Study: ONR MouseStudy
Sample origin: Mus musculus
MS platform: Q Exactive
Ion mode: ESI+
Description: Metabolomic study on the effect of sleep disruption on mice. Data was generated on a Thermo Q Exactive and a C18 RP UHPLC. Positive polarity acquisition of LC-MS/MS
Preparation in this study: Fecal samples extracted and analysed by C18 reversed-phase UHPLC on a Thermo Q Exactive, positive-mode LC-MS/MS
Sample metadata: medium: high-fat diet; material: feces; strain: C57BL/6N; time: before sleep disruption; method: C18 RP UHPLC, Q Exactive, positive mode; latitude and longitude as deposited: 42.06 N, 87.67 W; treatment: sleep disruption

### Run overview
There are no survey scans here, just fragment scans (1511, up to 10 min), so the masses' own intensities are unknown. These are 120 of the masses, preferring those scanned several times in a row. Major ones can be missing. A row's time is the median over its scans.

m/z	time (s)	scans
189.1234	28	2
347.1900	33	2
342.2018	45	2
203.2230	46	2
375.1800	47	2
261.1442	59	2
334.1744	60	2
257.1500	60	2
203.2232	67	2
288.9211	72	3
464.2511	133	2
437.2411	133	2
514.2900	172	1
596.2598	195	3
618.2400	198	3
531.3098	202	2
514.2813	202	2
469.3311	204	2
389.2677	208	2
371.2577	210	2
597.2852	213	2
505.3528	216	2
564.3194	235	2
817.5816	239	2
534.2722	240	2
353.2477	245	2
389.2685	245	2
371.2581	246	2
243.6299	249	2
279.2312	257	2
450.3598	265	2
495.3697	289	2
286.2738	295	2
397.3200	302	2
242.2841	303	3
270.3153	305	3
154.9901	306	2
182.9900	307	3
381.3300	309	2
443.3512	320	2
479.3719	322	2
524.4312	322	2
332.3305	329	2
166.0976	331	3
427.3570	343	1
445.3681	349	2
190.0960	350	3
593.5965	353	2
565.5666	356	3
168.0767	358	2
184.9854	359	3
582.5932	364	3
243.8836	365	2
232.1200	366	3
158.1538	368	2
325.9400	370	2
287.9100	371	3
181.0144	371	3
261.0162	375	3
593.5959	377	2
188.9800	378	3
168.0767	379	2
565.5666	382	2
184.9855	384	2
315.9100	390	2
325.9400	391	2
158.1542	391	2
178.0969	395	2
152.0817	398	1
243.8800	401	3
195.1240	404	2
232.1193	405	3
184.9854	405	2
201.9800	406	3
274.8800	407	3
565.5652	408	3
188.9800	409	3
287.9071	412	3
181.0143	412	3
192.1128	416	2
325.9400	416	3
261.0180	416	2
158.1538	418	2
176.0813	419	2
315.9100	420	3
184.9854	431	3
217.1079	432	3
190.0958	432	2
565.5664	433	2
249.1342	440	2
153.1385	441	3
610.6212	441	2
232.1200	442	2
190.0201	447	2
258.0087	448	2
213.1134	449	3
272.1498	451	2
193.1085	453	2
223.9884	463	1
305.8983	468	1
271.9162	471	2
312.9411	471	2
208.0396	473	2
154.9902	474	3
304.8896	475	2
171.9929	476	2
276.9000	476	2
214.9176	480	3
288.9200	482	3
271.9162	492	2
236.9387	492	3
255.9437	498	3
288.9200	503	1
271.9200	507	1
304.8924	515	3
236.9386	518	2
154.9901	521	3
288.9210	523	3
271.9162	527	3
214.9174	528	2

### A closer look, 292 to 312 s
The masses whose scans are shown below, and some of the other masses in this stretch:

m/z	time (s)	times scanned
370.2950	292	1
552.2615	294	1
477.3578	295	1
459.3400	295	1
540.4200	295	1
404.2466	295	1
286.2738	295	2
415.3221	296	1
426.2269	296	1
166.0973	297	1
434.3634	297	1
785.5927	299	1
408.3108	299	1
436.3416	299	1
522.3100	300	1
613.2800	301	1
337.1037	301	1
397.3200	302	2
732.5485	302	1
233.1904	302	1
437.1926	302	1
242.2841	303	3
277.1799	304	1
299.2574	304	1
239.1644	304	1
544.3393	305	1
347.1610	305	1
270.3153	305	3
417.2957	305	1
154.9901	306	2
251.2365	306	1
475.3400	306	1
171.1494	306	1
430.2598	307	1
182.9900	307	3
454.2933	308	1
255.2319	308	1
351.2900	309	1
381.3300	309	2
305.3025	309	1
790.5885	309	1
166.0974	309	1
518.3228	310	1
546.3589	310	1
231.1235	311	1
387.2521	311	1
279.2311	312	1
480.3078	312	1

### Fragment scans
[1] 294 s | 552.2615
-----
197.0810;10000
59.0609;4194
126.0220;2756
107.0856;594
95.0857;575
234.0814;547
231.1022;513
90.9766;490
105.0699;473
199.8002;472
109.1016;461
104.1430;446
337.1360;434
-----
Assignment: Fragments with one fitting formula: 107.0856 C8H11+, 95.0857 C7H11+, 59.0609 C2H7N2+.

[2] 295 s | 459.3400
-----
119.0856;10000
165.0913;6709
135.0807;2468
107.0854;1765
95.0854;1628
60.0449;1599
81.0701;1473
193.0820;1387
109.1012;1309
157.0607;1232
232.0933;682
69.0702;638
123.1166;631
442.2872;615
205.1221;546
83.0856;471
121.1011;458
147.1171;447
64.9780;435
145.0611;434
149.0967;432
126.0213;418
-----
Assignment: Fragments with one fitting formula: 157.0607 C6H9N2O3+, 135.0807 C9H11O+, 123.1166 C9H15+, 119.0856 C9H11+, 109.1012 C8H13+, 107.0854 C8H11+, 95.0854 C7H11+, 81.0701 C6H9+, 69.0702 C5H9+, 60.0449 C2H6NO+. Formula candidates: C24H47N2O6+ 0.09.

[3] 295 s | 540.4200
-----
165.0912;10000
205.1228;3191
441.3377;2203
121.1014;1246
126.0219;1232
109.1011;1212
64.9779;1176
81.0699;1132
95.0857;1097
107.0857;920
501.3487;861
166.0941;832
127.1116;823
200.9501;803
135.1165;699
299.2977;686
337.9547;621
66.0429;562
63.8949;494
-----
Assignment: Fragments with one fitting formula: 135.1165 C10H15+, 121.1014 C9H13+, 109.1011 C8H13+, 107.0857 C8H11+, 95.0857 C7H11+, 81.0699 C6H9+.

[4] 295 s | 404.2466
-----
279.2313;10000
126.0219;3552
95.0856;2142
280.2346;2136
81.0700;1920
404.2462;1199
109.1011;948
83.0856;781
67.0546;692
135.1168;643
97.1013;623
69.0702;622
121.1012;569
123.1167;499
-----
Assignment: Best ion formula, uncertain: C20H38NO5S+.
Peak formulas, by exact mass:
- m/z 404.2462 C20H38NO5S+ precursor
- m/z 279.2313 C18H31O2+
- m/z 135.1168 C10H15+
- m/z 126.0219 C2H8NO3S+
- m/z 123.1167 C9H15+
- m/z 121.1012 C9H13+
- m/z 109.1011 C8H13+
- m/z 97.1013 C7H13+
- m/z 95.0856 C7H11+
- m/z 83.0856 C6H11+
- m/z 81.0700 C6H9+
- m/z 69.0702 C5H9+
- m/z 67.0546 C5H7+

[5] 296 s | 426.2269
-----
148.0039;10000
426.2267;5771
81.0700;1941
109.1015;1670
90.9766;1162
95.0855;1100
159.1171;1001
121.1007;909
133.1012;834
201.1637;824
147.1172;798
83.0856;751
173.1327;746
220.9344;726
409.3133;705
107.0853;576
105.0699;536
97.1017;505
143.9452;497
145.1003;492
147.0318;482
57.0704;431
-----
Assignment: Formula candidates: C25H32NO5+ 0.61. Assuming C25H32NO5+: assigned product ions: 201.1637 C15H21+, 173.1327 C13H17+, 159.1171 C12H15+, 147.1172 C11H15+, 145.1003 C11H13+, 133.1012 C10H13+, 121.1007 C9H13+, 109.1015 C8H13+, 107.0853 C8H11+, 105.0699 C8H9+, 97.1017 C7H13+, 95.0855 C7H11+, 83.0856 C6H11+, 81.0700 C6H9+, 57.0704 C4H9+.

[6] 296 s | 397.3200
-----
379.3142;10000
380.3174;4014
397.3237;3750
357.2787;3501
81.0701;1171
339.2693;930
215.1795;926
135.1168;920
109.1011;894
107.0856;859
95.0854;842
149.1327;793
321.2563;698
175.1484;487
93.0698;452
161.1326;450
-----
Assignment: Fragments with one fitting formula: 149.1327 C11H17+, 135.1168 C10H15+, 109.1011 C8H13+, 107.0856 C8H11+, 95.0854 C7H11+, 81.0701 C6H9+.

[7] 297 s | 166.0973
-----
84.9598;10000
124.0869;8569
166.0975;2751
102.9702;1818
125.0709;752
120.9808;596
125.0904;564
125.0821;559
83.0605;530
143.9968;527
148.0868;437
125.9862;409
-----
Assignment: Best ion formula, uncertain: C8H12N3O+. Much of the strong signal is not assigned to this ion.

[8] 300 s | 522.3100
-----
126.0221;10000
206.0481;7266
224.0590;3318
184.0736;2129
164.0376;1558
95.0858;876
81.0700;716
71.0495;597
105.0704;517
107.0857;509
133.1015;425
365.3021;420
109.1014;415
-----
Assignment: Fragments with one fitting formula: 107.0857 C8H11+, 105.0704 C8H9+, 95.0858 C7H11+, 81.0700 C6H9+, 71.0495 C4H7O+.

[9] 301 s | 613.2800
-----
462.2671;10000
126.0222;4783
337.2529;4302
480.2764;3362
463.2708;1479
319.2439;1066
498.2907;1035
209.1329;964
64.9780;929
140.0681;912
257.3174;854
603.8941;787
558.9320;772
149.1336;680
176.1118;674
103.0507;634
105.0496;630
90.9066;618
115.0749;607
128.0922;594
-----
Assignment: Tentatively 3-Sulfocholyltaurine, CC(CCC(=O)NCCS(=O)(=O)O)C1CCC2C3C(O)CC4CC(OS(=O)(=O)O)CCC4(C)C3CC(O)C12C or a related isomer (C26H45NO10S2, [M+NH4]+). Likely class: Steroids and steroid derivatives.
Peak formulas, by exact mass:
- m/z 498.2907 C23H48NO6S2+
- m/z 126.0222 C2H8NO3S+
- m/z 115.0749 C6H11O2+
- m/z 103.0507 C3H7N2O2+
Ranked candidates for C26H45NO10S2 [M+NH4]+:
- 3-Sulfocholyltaurine, CC(CCC(=O)NCCS(=O)(=O)O)C1CCC2C3C(O)CC4CC(OS(=O)(=O)O)CCC4(C)C3CC(O)C12C, p=0.28
- CC(CCC(=O)NCCS(=O)(=O)O)C1CCC2C3C(OS(=O)(=O)O)CC4CC(O)CCC4(C)C3CC(O)C12C, p=0.14
- CC(CCC(=O)NCCS(=O)(=O)O)C1CCC2C3C(O)CC4CC(O)CCC4(C)C3CC(OS(=O)(=O)O)C12C (in silico), p=0.03
- something else, p=0.55

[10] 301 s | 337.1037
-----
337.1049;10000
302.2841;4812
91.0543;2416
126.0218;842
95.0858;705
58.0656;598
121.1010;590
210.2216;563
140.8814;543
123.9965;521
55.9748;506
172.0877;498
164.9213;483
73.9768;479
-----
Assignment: Fragments with one fitting formula: 121.1010 C9H13+, 95.0858 C7H11+, 91.0543 C7H7+, 58.0656 C3H8N+.

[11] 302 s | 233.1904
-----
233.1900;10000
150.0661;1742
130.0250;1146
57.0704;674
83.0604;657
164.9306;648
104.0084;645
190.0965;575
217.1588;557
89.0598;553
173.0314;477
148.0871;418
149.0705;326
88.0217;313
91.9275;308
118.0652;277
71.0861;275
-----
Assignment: Fragments with one fitting formula: 71.0861 C5H11+, 57.0704 C4H9+.

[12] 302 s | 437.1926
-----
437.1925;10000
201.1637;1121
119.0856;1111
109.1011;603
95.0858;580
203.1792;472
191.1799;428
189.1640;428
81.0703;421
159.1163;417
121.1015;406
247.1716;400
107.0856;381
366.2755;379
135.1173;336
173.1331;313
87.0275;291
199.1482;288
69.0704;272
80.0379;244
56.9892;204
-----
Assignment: Best ion formula, uncertain: C24H30NaO6+. A better scan would help confirm this.
Peak formulas, by exact mass:
- m/z 437.1925 C24H30NaO6+ precursor
- m/z 203.1792 C15H23+
- m/z 201.1637 C15H21+
- m/z 199.1482 C15H19+
- m/z 191.1799 C14H23+
- m/z 189.1640 C14H21+
- m/z 173.1331 C13H17+
- m/z 159.1163 C12H15+
- m/z 135.1173 C10H15+
- m/z 121.1015 C9H13+
- m/z 119.0856 C9H11+
- m/z 109.1011 C8H13+
- m/z 107.0856 C8H11+
- m/z 95.0858 C7H11+
- m/z 81.0703 C6H9+
- m/z 69.0704 C5H9+

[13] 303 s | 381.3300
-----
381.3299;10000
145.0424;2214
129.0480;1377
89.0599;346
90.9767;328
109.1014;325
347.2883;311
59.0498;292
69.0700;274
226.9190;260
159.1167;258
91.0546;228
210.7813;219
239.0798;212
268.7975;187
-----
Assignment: Fragments with one fitting formula: 159.1167 C12H15+, 109.1014 C8H13+, 91.0546 C7H7+, 89.0599 C4H9O2+, 69.0700 C5H9+, 59.0498 C3H7O+.

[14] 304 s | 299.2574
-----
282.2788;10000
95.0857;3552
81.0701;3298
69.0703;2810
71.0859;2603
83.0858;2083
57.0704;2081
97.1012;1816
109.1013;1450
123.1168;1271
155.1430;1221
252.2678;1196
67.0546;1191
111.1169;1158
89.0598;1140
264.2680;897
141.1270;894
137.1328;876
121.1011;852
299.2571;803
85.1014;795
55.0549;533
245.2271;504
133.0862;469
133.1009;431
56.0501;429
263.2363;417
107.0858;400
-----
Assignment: Composition C18H35O3+; not identified further.
Peak formulas, by exact mass:
- m/z 299.2571 C18H35O3+ precursor
- m/z 263.2363 C18H31O+ (loss of 2 H2O)
- m/z 245.2271 C18H29+ (loss of 3 H2O)
- m/z 155.1430 C10H19O+
- m/z 141.1270 C9H17O+
- m/z 137.1328 C10H17+
- m/z 133.1009 C10H13+
- m/z 123.1168 C9H15+
- m/z 121.1011 C9H13+
- m/z 111.1169 C8H15+
- m/z 109.1013 C8H13+
- m/z 107.0858 C8H11+
- m/z 97.1012 C7H13+
- m/z 95.0857 C7H11+
- m/z 85.1014 C6H13+
- m/z 83.0858 C6H11+
- m/z 81.0701 C6H9+
- m/z 71.0859 C5H11+
- m/z 69.0703 C5H9+
- m/z 67.0546 C5H7+
- m/z 57.0704 C4H9+
- m/z 55.0549 C4H7+

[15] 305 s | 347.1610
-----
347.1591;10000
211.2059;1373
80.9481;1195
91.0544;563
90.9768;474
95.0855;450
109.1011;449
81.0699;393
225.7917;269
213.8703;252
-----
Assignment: Fragments with one fitting formula: 109.1011 C8H13+, 95.0855 C7H11+, 91.0544 C7H7+, 81.0699 C6H9+.

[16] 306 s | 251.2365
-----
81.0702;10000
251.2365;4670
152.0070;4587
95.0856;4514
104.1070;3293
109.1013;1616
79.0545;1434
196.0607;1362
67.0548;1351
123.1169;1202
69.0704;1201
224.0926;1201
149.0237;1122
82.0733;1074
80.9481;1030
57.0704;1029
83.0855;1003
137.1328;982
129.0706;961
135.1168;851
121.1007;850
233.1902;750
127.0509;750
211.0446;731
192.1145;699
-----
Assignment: Tentatively the lipid FOH 17:3 (C17H30O, [M+H]+).
Peak formulas, by exact mass:
- m/z 251.2365 C17H31O+ precursor
- m/z 137.1328 C10H17+
- m/z 135.1168 C10H15+
- m/z 123.1169 C9H15+
- m/z 121.1007 C9H13+
- m/z 109.1013 C8H13+
- m/z 95.0856 C7H11+
- m/z 83.0855 C6H11+
- m/z 81.0702 C6H9+
- m/z 79.0545 C6H7+
- m/z 69.0704 C5H9+
- m/z 67.0548 C5H7+
- m/z 57.0704 C4H9+

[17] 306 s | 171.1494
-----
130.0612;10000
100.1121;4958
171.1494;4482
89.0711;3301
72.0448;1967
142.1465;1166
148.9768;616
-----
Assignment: C9H19N2O+; most likely C9H18N2O as [M+H]+. No structure assigned.
Peak formulas, by exact mass:
- m/z 171.1494 C9H19N2O+ precursor
- m/z 100.1121 C6H14N+ (loss of C3H5NO)
- m/z 89.0711 C3H9N2O+ (loss of C6H10)
- m/z 72.0448 C3H6NO+ (loss of C6H13N)
Ranked candidates for C9H18N2O [M+H]+:
- 2-amino-N-cyclohexylpropanamide, CC(N)C(=O)NC1CCCCC1, p=0.25
- 1-Cyclohexyl-3-ethylurea, CCNC(=O)NC1CCCCC1, p=0.12
- something else, p=0.63

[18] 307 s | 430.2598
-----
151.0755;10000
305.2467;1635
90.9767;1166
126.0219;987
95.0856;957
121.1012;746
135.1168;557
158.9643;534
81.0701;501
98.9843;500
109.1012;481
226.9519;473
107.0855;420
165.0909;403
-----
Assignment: Fragments with one fitting formula: 135.1168 C10H15+, 121.1012 C9H13+, 95.0856 C7H11+, 81.0701 C6H9+.

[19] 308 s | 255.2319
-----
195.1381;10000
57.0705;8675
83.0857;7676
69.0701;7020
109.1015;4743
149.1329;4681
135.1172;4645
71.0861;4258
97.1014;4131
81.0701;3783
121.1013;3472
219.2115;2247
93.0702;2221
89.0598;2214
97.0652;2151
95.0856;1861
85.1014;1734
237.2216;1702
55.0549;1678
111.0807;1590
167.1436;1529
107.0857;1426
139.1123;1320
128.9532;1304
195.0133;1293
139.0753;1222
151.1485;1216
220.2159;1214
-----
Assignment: Composition C16H31O2+; not identified further. Likely class: Fatty Acyls.
Peak formulas, by exact mass:
- m/z 237.2216 C16H29O+ (loss of H2O)
- m/z 219.2115 C16H27+ (loss of 2 H2O)
- m/z 167.1436 C11H19O+ (loss of C5H12O)
- m/z 151.1485 C11H19+
- m/z 139.1123 C9H15O+
- m/z 135.1172 C10H15+
- m/z 121.1013 C9H13+
- m/z 111.0807 C7H11O+
- m/z 109.1015 C8H13+
- m/z 107.0857 C8H11+
- m/z 97.1014 C7H13+
- m/z 97.0652 C6H9O+
- m/z 95.0856 C7H11+
- m/z 93.0702 C7H9+
- m/z 85.1014 C6H13+
- m/z 83.0857 C6H11+
- m/z 81.0701 C6H9+
- m/z 71.0861 C5H11+
- m/z 69.0701 C5H9+
- m/z 57.0705 C4H9+
- m/z 55.0549 C4H7+

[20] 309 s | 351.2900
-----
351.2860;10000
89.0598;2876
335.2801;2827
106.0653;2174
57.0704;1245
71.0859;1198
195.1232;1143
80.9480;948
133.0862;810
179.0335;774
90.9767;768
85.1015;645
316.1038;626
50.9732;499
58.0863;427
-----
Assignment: Fragments with one fitting formula: 133.0862 C6H13O3+, 106.0653 C7H8N+, 89.0598 C4H9O2+, 85.1015 C6H13+, 71.0859 C5H11+, 57.0704 C4H9+.

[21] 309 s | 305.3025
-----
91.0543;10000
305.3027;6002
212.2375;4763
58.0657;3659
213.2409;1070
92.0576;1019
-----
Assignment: [M]+ of C21H38N; probably Benzododecinium, CCCCCCCCCCCC[N+](C)(C)Cc1ccccc1 or a near isomer. What was isolated is the M+1 isotope of that ion.

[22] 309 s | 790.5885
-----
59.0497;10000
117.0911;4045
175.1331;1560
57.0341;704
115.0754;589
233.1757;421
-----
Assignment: Likely CC(O)COC(C)COC(C)COC(C)COC(C)COC(C)COC(C)COC(C)COC(C)COC(C)COC(C)COC(C)COC(C)CO (C39H80O14, [M+NH4]+). Likely class: Organooxygen compounds.
Peak formulas, by exact mass:
- m/z 233.1757 C12H25O4+
- m/z 175.1331 C9H19O3+
- m/z 117.0911 C6H13O2+
- m/z 115.0754 C6H11O2+
- m/z 59.0497 C3H7O+
- m/z 57.0341 C3H5O+
Ranked candidates for C39H80O14 [M+NH4]+:
- CC(O)COC(C)COC(C)COC(C)COC(C)COC(C)COC(C)COC(C)COC(C)COC(C)COC(C)COC(C)COC(C)CO, p=0.77
- something else, p=0.23

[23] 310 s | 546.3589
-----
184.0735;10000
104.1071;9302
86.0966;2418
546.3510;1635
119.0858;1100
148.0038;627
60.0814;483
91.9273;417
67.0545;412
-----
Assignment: Formula candidates: C35H48NO4+ 0.62. Assuming C35H48NO4+: assigned ions: 119.0858 C9H11+, 104.1071 C5H14NO+, 86.0966 C5H12N+, 67.0545 C5H7+, 60.0814 C3H10N+.

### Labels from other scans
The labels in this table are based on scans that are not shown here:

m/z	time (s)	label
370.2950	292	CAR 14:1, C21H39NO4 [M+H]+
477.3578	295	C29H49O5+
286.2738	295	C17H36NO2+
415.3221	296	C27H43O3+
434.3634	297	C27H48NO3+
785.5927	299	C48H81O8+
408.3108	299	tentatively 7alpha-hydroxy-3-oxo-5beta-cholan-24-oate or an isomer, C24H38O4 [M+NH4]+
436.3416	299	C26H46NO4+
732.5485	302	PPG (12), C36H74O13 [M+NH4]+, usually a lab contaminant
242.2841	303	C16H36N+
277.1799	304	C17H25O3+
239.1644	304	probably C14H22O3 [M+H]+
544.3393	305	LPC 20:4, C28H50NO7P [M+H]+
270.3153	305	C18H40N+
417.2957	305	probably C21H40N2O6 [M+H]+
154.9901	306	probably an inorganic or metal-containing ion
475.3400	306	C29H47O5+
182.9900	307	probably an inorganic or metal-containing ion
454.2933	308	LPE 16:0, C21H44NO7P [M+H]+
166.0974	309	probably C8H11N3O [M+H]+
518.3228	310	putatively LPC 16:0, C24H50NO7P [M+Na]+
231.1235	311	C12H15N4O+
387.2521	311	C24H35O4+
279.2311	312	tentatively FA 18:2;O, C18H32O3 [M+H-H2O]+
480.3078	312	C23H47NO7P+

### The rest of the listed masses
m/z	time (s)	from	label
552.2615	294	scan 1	not assigned
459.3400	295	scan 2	not assigned
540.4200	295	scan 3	not assigned
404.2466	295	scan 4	tentatively C20H38NO5S+
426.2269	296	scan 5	not assigned
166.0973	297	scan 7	tentatively C8H12N3O+ (the spectrum may be mixed)
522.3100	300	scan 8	not assigned
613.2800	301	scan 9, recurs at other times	tentatively 3-Sulfocholyltaurine or an isomer, C26H45NO10S2 [M+NH4]+ (perhaps background, or a peak's tail)
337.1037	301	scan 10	not assigned
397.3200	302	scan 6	not assigned
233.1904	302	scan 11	not assigned
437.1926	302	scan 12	tentatively C24H30NaO6+
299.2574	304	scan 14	C18H35O3+
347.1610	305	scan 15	not assigned
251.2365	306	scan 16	tentatively FOH 17:3, C17H30O [M+H]+
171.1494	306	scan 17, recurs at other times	probably C9H18N2O [M+H]+ (perhaps background, or a peak's tail)
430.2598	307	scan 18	not assigned
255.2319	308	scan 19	C16H31O2+
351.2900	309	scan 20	not assigned
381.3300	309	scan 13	not assigned
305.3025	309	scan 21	perhaps an isotope peak of C21H38N+
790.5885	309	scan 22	likely CC(O)COC(C)COC(C)COC(C)COC(C)COC(C)COC(C)COC(C)COC(C)COC(C)COC(C)COC(C)COC(C)CO, C39H80O14 [M+NH4]+, usually a lab contaminant
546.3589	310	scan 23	not assigned